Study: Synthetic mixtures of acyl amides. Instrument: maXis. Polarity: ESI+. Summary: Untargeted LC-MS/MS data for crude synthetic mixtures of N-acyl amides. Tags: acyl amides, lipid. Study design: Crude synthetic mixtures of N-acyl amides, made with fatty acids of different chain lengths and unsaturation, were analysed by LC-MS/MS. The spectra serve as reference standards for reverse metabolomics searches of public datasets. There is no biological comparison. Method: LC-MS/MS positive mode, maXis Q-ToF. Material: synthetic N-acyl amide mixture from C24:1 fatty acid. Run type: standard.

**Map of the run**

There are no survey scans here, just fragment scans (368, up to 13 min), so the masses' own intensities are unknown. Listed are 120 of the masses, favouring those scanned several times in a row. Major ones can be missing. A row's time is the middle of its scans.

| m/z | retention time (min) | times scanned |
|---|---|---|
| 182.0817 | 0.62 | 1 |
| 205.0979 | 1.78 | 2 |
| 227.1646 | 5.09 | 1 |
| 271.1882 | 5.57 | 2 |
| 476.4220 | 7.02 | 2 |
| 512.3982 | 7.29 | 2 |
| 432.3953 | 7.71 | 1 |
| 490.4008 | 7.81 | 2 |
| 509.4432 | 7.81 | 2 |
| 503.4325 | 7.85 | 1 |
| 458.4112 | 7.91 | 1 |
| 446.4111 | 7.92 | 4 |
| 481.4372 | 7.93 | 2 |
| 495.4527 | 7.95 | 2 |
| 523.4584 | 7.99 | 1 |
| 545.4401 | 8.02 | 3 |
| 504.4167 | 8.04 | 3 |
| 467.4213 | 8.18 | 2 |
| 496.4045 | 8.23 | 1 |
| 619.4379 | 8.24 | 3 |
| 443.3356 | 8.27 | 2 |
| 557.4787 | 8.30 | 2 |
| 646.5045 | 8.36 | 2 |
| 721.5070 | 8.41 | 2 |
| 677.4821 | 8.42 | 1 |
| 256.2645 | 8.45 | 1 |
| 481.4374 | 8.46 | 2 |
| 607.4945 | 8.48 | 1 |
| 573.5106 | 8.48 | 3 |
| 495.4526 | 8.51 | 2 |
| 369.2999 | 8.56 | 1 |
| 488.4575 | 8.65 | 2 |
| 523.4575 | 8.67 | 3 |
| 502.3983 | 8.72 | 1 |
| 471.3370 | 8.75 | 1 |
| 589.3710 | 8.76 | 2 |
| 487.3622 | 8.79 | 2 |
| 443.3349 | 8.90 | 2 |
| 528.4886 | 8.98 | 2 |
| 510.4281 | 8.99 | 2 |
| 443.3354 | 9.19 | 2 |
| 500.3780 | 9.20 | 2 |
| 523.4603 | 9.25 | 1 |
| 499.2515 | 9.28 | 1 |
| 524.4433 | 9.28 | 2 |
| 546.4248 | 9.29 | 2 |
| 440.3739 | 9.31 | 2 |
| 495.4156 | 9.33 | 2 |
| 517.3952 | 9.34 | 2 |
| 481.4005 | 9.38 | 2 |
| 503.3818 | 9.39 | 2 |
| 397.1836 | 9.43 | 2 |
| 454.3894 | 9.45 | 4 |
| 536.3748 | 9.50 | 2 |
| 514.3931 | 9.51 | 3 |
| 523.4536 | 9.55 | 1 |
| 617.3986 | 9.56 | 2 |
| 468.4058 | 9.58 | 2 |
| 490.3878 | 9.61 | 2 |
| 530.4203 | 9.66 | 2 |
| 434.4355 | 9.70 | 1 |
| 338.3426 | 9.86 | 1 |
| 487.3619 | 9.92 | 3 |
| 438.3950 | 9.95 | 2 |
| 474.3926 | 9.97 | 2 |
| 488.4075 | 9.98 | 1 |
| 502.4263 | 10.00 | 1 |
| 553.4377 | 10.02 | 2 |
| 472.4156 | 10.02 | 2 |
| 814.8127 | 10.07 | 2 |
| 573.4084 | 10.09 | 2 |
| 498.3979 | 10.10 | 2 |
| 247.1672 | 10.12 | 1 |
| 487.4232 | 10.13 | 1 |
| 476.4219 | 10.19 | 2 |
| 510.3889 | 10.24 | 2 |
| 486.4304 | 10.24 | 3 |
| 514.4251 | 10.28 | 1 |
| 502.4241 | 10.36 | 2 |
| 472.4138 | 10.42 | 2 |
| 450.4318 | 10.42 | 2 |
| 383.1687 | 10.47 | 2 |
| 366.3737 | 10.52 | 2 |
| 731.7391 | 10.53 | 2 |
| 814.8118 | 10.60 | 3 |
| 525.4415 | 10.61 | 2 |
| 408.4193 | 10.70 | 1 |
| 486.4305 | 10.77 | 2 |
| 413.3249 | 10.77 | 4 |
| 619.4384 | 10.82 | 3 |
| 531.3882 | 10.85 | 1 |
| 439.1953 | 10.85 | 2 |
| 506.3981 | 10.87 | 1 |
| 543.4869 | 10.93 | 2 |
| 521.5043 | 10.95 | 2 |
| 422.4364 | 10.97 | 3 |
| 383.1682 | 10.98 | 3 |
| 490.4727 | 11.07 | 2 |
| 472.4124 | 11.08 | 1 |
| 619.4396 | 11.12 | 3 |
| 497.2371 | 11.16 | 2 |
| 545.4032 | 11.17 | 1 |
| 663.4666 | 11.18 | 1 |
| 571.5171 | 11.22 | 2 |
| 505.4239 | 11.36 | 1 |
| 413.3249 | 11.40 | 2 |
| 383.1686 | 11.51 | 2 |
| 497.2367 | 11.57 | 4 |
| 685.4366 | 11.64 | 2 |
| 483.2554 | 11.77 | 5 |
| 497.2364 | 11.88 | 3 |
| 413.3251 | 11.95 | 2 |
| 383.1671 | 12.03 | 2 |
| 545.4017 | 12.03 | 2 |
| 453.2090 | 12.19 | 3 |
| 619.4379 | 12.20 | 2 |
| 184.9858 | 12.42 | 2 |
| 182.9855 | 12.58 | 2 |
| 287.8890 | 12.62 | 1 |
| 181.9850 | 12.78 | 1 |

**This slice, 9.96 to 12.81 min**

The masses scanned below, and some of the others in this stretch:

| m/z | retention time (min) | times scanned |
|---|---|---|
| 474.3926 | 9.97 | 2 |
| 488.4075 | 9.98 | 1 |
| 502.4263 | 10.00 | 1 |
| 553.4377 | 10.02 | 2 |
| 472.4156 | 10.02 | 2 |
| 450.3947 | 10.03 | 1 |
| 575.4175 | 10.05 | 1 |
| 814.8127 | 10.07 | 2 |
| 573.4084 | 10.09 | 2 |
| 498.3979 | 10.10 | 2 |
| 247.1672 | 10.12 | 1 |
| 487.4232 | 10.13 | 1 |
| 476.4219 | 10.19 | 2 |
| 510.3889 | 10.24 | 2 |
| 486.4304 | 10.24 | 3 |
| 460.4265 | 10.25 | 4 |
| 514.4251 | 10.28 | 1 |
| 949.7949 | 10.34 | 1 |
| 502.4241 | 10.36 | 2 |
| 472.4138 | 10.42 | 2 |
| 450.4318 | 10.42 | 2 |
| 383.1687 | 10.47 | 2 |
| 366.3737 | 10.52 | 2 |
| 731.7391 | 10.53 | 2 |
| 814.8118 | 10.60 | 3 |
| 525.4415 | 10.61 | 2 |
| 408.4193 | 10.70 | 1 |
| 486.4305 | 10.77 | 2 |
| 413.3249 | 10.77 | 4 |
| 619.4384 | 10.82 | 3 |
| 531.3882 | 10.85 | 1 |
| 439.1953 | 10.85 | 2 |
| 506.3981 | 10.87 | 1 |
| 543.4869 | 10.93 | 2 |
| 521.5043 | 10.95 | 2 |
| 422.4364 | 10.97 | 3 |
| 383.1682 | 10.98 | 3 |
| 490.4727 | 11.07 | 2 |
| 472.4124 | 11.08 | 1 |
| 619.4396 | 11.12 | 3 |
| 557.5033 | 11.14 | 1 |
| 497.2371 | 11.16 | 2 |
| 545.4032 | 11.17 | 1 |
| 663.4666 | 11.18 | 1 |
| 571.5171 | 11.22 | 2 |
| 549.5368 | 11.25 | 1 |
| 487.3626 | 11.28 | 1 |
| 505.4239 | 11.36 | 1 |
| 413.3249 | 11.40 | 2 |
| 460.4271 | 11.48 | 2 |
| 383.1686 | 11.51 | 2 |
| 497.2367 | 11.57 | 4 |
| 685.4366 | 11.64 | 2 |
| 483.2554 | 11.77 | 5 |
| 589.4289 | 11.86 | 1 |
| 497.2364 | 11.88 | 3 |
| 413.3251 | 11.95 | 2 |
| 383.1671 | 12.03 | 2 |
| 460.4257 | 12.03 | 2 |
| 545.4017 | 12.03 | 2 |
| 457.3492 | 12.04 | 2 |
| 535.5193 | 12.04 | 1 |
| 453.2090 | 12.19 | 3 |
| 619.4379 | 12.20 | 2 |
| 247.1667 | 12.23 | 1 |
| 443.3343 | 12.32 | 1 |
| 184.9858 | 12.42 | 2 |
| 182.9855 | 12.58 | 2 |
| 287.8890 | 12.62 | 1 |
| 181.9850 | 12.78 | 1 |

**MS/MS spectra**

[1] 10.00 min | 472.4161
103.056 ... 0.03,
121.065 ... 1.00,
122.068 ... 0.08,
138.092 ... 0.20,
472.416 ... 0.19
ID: Ion formula C31H54NO2+; adduct and structure open.
Peaks: 472.416: precursor; 138.092: C8H12NO+; 121.065: C8H9O+

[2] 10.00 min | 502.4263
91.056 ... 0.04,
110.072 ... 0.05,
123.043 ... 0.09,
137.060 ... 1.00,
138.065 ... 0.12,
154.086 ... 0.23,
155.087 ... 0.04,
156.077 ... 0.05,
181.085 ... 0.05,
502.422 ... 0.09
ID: Ion formula C32H56NO3+; adduct and structure open.
Peaks: 502.422: precursor; 181.085: C10H13O3+; 154.086: C8H12NO2+; 137.060: C8H9O2+

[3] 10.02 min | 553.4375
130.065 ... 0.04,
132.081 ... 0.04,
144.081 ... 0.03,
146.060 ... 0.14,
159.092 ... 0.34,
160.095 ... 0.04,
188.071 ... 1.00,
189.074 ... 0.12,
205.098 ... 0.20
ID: Ion formula C35H57N2O3+; adduct and structure open.
Peaks: 205.098: C11H13N2O2+; 188.071: C11H10NO2+; 159.092: C10H11N2+; 146.060: C9H8NO+; 132.081: C9H10N+

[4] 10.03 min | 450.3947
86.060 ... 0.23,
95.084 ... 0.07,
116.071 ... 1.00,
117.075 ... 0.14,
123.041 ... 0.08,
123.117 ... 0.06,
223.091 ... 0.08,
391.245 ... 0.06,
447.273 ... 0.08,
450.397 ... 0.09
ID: Best ion formula, uncertain: C28H52NO3+.
Peaks: 450.397: precursor; 123.117: C9H15+; 116.071: C5H10NO2+; 86.060: C4H8NO+

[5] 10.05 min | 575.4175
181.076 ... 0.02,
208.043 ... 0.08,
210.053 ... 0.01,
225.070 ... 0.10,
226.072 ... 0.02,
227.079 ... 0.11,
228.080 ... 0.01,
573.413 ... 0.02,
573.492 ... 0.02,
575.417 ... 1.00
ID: Ion C35H56N2NaO3+, likely [M+Na]+ of C35H56N2O3; structure open. Class: Carboxylic acids and derivatives. This ion alone may not settle the call.
Peaks: 575.417: precursor; 227.079: C11H12N2NaO2+; 210.053: C11H9NNaO2+; 181.076: C12H9N2+

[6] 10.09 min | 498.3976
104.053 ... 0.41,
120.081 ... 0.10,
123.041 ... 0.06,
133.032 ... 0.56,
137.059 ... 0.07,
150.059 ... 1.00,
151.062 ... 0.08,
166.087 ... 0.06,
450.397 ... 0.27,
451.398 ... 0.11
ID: Ion C29H56NO3S+, likely [M+H]+ of C29H55NO3S; structure open. Class: Carboxylic acids and derivatives.
Peaks: 450.397: C28H52NO3+; 166.087: C9H12NO2+; 150.059: C5H12NO2S+; 133.032: C5H9O2S+; 120.081: C8H10N+; 104.053: C4H10NS+

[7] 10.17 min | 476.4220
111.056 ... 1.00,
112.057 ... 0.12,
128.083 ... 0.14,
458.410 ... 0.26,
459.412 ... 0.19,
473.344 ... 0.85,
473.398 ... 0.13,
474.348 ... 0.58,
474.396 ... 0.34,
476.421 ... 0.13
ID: Neutral losses: H2O to 458.410. Fragments with one fitting formula: 111.056 C5H7N2O+.

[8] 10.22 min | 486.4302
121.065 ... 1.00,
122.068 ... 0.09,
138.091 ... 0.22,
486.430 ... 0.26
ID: Ion formula C32H56NO2+; adduct and structure open.
Peaks: 486.430: precursor; 138.091: C8H12NO+; 121.065: C8H9O+

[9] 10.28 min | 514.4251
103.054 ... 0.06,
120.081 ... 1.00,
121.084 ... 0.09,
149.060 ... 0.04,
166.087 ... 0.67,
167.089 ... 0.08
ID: Ion formula C33H56NO3+; adduct and structure open.
Peaks: 166.087: C9H12NO2+; 149.060: C9H9O2+; 120.081: C8H10N+; 103.054: C8H7+

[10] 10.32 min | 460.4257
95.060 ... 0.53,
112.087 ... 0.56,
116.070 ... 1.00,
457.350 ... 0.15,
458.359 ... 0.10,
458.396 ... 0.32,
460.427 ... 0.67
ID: Ion C29H54N3O+, likely [M+H]+ of C29H53N3O; structure open.

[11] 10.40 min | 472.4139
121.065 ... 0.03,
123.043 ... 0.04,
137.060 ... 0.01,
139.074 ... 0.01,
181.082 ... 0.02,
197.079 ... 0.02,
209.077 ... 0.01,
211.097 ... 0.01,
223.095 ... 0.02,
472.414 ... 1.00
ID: Ion formula C29H55NNaO2+; adduct and structure open. This ion alone may not settle the call.

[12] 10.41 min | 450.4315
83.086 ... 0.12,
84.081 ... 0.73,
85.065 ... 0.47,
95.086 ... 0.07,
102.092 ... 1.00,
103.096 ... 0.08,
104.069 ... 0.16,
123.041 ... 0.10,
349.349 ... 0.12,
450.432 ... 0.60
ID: Ion formula C29H56NO2+; adduct and structure open.
Peaks: 450.432: precursor; 102.092: C5H12NO+; 95.086: C7H11+; 85.065: C5H9O+; 84.081: C5H10N+; 83.086: C6H11+

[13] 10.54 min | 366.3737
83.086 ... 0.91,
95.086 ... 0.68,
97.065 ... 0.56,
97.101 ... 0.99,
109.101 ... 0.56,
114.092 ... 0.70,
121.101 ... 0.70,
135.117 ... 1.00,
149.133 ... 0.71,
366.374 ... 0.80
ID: Ion formula C24H48NO+; adduct and structure open.
Peaks: 366.374: precursor; 149.133: C11H17+; 135.117: C10H15+; 121.101: C9H13+; 114.092: C6H12NO+; 109.101: C8H13+; 97.101: C7H13+; 97.065: C6H9O+; 95.086: C7H11+; 83.086: C6H11+

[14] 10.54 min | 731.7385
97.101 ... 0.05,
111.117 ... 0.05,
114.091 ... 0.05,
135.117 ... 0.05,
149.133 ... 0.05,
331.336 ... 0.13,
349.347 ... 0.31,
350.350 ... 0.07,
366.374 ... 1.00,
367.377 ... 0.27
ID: Ion formula C48H95N2O2+; adduct and structure open.
Peaks: 366.374: C24H48NO+; 349.347: C24H45O+; 331.336: C24H43+; 149.133: C11H17+; 135.117: C10H15+; 114.091: C6H12NO+; 111.117: C8H15+; 97.101: C7H13+

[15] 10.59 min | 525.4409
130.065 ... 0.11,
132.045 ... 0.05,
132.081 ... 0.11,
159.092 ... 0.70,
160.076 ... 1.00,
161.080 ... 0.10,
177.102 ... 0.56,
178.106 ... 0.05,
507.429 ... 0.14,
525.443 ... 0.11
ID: Lipid FA 24:1 amide of serotonin (C34H56N2O2, [M+H]+), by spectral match.
Peaks: 525.443: precursor; 177.102: C10H13N2O+; 160.076: C10H10NO+; 159.092: C10H11N2+; 132.081: C9H10N+; 132.045: C8H6NO+; 130.065: C9H8N+

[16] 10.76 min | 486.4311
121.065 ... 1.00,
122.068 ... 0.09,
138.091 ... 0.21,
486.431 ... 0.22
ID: Ion formula C32H56NO2+; adduct and structure open.
Peaks: 486.431: precursor; 138.091: C8H12NO+; 121.065: C8H9O+

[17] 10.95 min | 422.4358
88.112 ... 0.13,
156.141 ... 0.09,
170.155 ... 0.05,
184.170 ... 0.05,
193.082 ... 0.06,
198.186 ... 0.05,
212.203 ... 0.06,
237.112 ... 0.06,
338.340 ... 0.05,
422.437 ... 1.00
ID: Fragments with one fitting formula: 170.155 C10H20NO+, 88.112 C5H14N+.

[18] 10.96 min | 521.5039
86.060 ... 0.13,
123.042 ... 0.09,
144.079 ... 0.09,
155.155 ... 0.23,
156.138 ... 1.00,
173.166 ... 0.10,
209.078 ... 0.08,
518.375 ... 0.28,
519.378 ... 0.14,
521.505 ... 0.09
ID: Candidate ion formulas, none certain: C33H65N2O2+, score 0.22. Fragments with one fitting formula: 156.138 C9H18NO+, 155.155 C9H19N2+, 86.060 C4H8NO+.

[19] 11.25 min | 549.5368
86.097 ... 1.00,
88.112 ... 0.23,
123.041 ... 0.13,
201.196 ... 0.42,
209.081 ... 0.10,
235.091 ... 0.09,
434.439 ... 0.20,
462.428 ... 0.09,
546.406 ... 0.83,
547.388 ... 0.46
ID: Fragments with one fitting formula: 88.112 C5H14N+, 86.097 C5H12N+.

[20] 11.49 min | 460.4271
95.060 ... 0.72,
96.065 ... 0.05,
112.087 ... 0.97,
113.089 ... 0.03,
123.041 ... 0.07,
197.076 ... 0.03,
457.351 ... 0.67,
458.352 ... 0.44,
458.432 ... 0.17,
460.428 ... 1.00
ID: Fragments with one fitting formula: 112.087 C5H10N3+, 95.060 C5H7N2+.

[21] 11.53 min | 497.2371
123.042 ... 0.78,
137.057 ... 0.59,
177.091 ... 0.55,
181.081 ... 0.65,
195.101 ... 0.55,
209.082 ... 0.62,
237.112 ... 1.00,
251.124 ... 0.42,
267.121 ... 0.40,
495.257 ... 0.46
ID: Best ion formula, uncertain: C23H38NaO10+.
Peaks: 267.121: C12H20NaO5+; 237.112: C13H17O4+; 209.082: C11H13O4+; 177.091: C11H13O2+; 137.057: C6H10NaO2+

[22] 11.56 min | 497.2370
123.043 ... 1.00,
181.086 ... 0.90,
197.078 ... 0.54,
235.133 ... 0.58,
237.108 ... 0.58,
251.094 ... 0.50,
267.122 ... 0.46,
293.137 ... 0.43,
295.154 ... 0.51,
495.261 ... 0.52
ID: Ion C23H38NaO10+, likely [M+Na]+ of C23H38O10; structure open. A better scan would help confirm this.
Peaks: 295.154: C16H23O5+; 293.137: C14H22NaO5+; 267.122: C14H19O5+; 235.133: C14H19O3+; 181.086: C10H13O3+

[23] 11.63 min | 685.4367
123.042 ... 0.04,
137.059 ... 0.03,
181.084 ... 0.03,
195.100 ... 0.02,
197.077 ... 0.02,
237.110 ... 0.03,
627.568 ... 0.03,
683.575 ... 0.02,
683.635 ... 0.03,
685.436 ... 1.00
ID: Ion formula C42H63NaO4P+; adduct and structure open. This ion alone may not settle the call.

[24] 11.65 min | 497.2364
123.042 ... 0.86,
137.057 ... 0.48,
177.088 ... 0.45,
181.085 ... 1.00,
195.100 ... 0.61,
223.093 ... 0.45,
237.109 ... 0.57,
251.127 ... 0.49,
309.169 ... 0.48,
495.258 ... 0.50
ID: Ion C23H38NaO10+, likely [M+Na]+ of C23H38O10; structure open. A better scan would help confirm this.
Peaks: 251.127: C14H19O4+; 237.109: C11H18NaO4+; 195.100: C9H16NaO3+; 137.057: C6H10NaO2+

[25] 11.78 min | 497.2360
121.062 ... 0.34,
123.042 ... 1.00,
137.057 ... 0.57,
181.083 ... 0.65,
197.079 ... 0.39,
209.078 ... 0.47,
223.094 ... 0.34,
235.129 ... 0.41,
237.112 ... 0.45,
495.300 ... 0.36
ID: Best ion formula, uncertain: C23H38NaO10+.
Peaks: 237.112: C13H17O4+; 223.094: C10H16NaO4+; 209.078: C9H14NaO4+; 197.079: C8H14NaO4+; 181.083: C8H14NaO3+; 137.057: C6H10NaO2+; 121.062: C6H10NaO+

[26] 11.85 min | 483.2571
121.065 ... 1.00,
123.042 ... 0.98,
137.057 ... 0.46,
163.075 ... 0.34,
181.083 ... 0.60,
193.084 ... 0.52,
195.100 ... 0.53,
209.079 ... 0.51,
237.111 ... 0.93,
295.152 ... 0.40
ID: Fragments with one fitting formula: 121.065 C8H9O+.

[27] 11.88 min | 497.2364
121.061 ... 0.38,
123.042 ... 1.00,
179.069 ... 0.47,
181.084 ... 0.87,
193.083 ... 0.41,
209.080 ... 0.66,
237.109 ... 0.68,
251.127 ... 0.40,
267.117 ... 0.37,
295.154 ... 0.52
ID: Ion C23H38NaO10+, likely [M+Na]+ of C23H38O10; structure open. A better scan would help confirm this.
Peaks: 267.117: C21H15+; 251.127: C14H19O4+; 237.109: C11H18NaO4+; 209.080: C11H13O4+; 193.083: C9H14NaO3+; 181.084: C8H14NaO3+

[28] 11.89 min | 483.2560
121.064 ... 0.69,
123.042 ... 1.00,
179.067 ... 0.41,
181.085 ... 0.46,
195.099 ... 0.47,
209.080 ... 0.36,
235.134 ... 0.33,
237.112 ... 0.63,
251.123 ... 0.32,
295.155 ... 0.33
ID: Unknown.

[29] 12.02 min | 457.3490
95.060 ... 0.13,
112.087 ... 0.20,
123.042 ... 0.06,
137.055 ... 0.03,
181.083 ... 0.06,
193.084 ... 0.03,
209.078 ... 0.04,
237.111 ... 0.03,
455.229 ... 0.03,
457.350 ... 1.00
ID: Fragments with one fitting formula: 112.087 C5H10N3+, 95.060 C5H7N2+.

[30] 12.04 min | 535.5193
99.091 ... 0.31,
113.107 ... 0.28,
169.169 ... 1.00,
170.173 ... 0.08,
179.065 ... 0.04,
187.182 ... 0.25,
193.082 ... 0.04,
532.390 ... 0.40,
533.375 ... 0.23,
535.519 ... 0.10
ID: Fragments with one fitting formula: 113.107 C6H13N2+, 99.091 C5H11N2+.

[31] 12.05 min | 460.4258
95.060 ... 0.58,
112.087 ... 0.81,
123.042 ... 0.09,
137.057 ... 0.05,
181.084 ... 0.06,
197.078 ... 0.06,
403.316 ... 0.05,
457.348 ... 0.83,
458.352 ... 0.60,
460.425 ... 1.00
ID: Fragments with one fitting formula: 112.087 C5H10N3+, 95.060 C5H7N2+.

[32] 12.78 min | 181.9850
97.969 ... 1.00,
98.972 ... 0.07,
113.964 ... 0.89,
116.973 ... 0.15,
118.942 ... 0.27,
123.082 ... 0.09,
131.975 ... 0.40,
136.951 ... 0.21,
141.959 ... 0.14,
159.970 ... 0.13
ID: Likely inorganic or metal-containing ion.

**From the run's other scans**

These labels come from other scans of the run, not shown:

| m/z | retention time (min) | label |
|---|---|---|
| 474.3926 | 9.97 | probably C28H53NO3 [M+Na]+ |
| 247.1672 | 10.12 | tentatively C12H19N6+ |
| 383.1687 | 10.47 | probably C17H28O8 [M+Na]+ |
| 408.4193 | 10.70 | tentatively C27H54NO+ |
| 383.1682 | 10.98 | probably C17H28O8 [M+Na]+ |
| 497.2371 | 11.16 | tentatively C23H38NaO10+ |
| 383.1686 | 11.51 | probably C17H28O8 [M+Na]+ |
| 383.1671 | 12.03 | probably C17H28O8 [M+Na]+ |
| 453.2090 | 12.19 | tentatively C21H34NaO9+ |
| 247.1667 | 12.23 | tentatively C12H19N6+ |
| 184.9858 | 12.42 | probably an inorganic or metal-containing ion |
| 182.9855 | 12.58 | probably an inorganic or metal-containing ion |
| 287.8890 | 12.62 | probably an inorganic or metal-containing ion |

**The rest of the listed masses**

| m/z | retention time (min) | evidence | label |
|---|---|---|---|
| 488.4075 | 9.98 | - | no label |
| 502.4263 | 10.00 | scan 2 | C32H56NO3+ |
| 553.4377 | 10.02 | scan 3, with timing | probably [M+H]+ of the molecule that gives 575.4175 (C35H56N2O3) |
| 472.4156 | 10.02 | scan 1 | C31H54NO2+ |
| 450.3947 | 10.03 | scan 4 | tentatively C28H52NO3+ |
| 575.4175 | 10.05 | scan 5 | probably C35H56N2O3 [M+Na]+ |
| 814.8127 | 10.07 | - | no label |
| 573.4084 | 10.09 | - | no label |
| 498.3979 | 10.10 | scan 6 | probably C29H55NO3S [M+H]+ |
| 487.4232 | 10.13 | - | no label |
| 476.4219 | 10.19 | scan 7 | no label |
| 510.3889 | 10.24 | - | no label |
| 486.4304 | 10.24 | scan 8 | C32H56NO2+ |
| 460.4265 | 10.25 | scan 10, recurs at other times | probably C29H53N3O [M+H]+ (perhaps background, or a peak's tail) |
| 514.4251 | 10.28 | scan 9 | C33H56NO3+ |
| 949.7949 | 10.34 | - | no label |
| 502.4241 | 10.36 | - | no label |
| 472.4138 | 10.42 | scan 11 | probably C29H55NNaO2+ |
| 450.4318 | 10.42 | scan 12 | C29H56NO2+ |
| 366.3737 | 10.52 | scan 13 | C24H48NO+ |
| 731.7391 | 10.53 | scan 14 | C48H95N2O2+ |
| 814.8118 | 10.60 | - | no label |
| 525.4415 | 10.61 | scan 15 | putatively FA 24:1 amide of serotonin, C34H56N2O2 [M+H]+ |
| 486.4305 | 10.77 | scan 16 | C32H56NO2+ |
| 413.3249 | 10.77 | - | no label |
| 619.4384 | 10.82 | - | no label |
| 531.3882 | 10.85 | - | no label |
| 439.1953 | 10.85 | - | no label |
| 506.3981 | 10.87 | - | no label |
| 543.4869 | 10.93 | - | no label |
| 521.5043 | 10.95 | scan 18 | no label |
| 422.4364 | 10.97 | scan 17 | no label |
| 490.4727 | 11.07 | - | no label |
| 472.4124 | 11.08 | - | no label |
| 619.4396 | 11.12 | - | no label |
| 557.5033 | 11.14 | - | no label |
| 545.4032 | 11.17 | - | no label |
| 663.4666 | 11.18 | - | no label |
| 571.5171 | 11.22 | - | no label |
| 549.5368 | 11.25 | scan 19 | no label |
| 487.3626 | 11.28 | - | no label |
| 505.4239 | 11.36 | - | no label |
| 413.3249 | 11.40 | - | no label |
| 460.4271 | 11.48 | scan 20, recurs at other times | no label (perhaps background, or a peak's tail) |
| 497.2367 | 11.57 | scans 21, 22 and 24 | probably C23H38O10 [M+Na]+ |
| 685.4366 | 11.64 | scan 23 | probably C42H63NaO4P+ |
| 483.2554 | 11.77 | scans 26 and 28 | no label |
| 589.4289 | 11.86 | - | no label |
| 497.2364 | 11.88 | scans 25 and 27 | probably C23H38O10 [M+Na]+ |
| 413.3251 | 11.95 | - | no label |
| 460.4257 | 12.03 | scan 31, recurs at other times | no label (perhaps background, or a peak's tail) |
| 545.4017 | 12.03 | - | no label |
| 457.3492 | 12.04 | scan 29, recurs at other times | no label (perhaps background, or a peak's tail) |
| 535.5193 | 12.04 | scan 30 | no label |
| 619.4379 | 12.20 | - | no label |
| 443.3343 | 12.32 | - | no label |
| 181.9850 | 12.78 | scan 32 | probably an inorganic or metal-containing ion |

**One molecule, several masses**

- At 10.05 min, 2 masses probably come from one molecule, C35H56N2O3: 575.4175 [M+Na]+ and 553.4377 [M+H]+.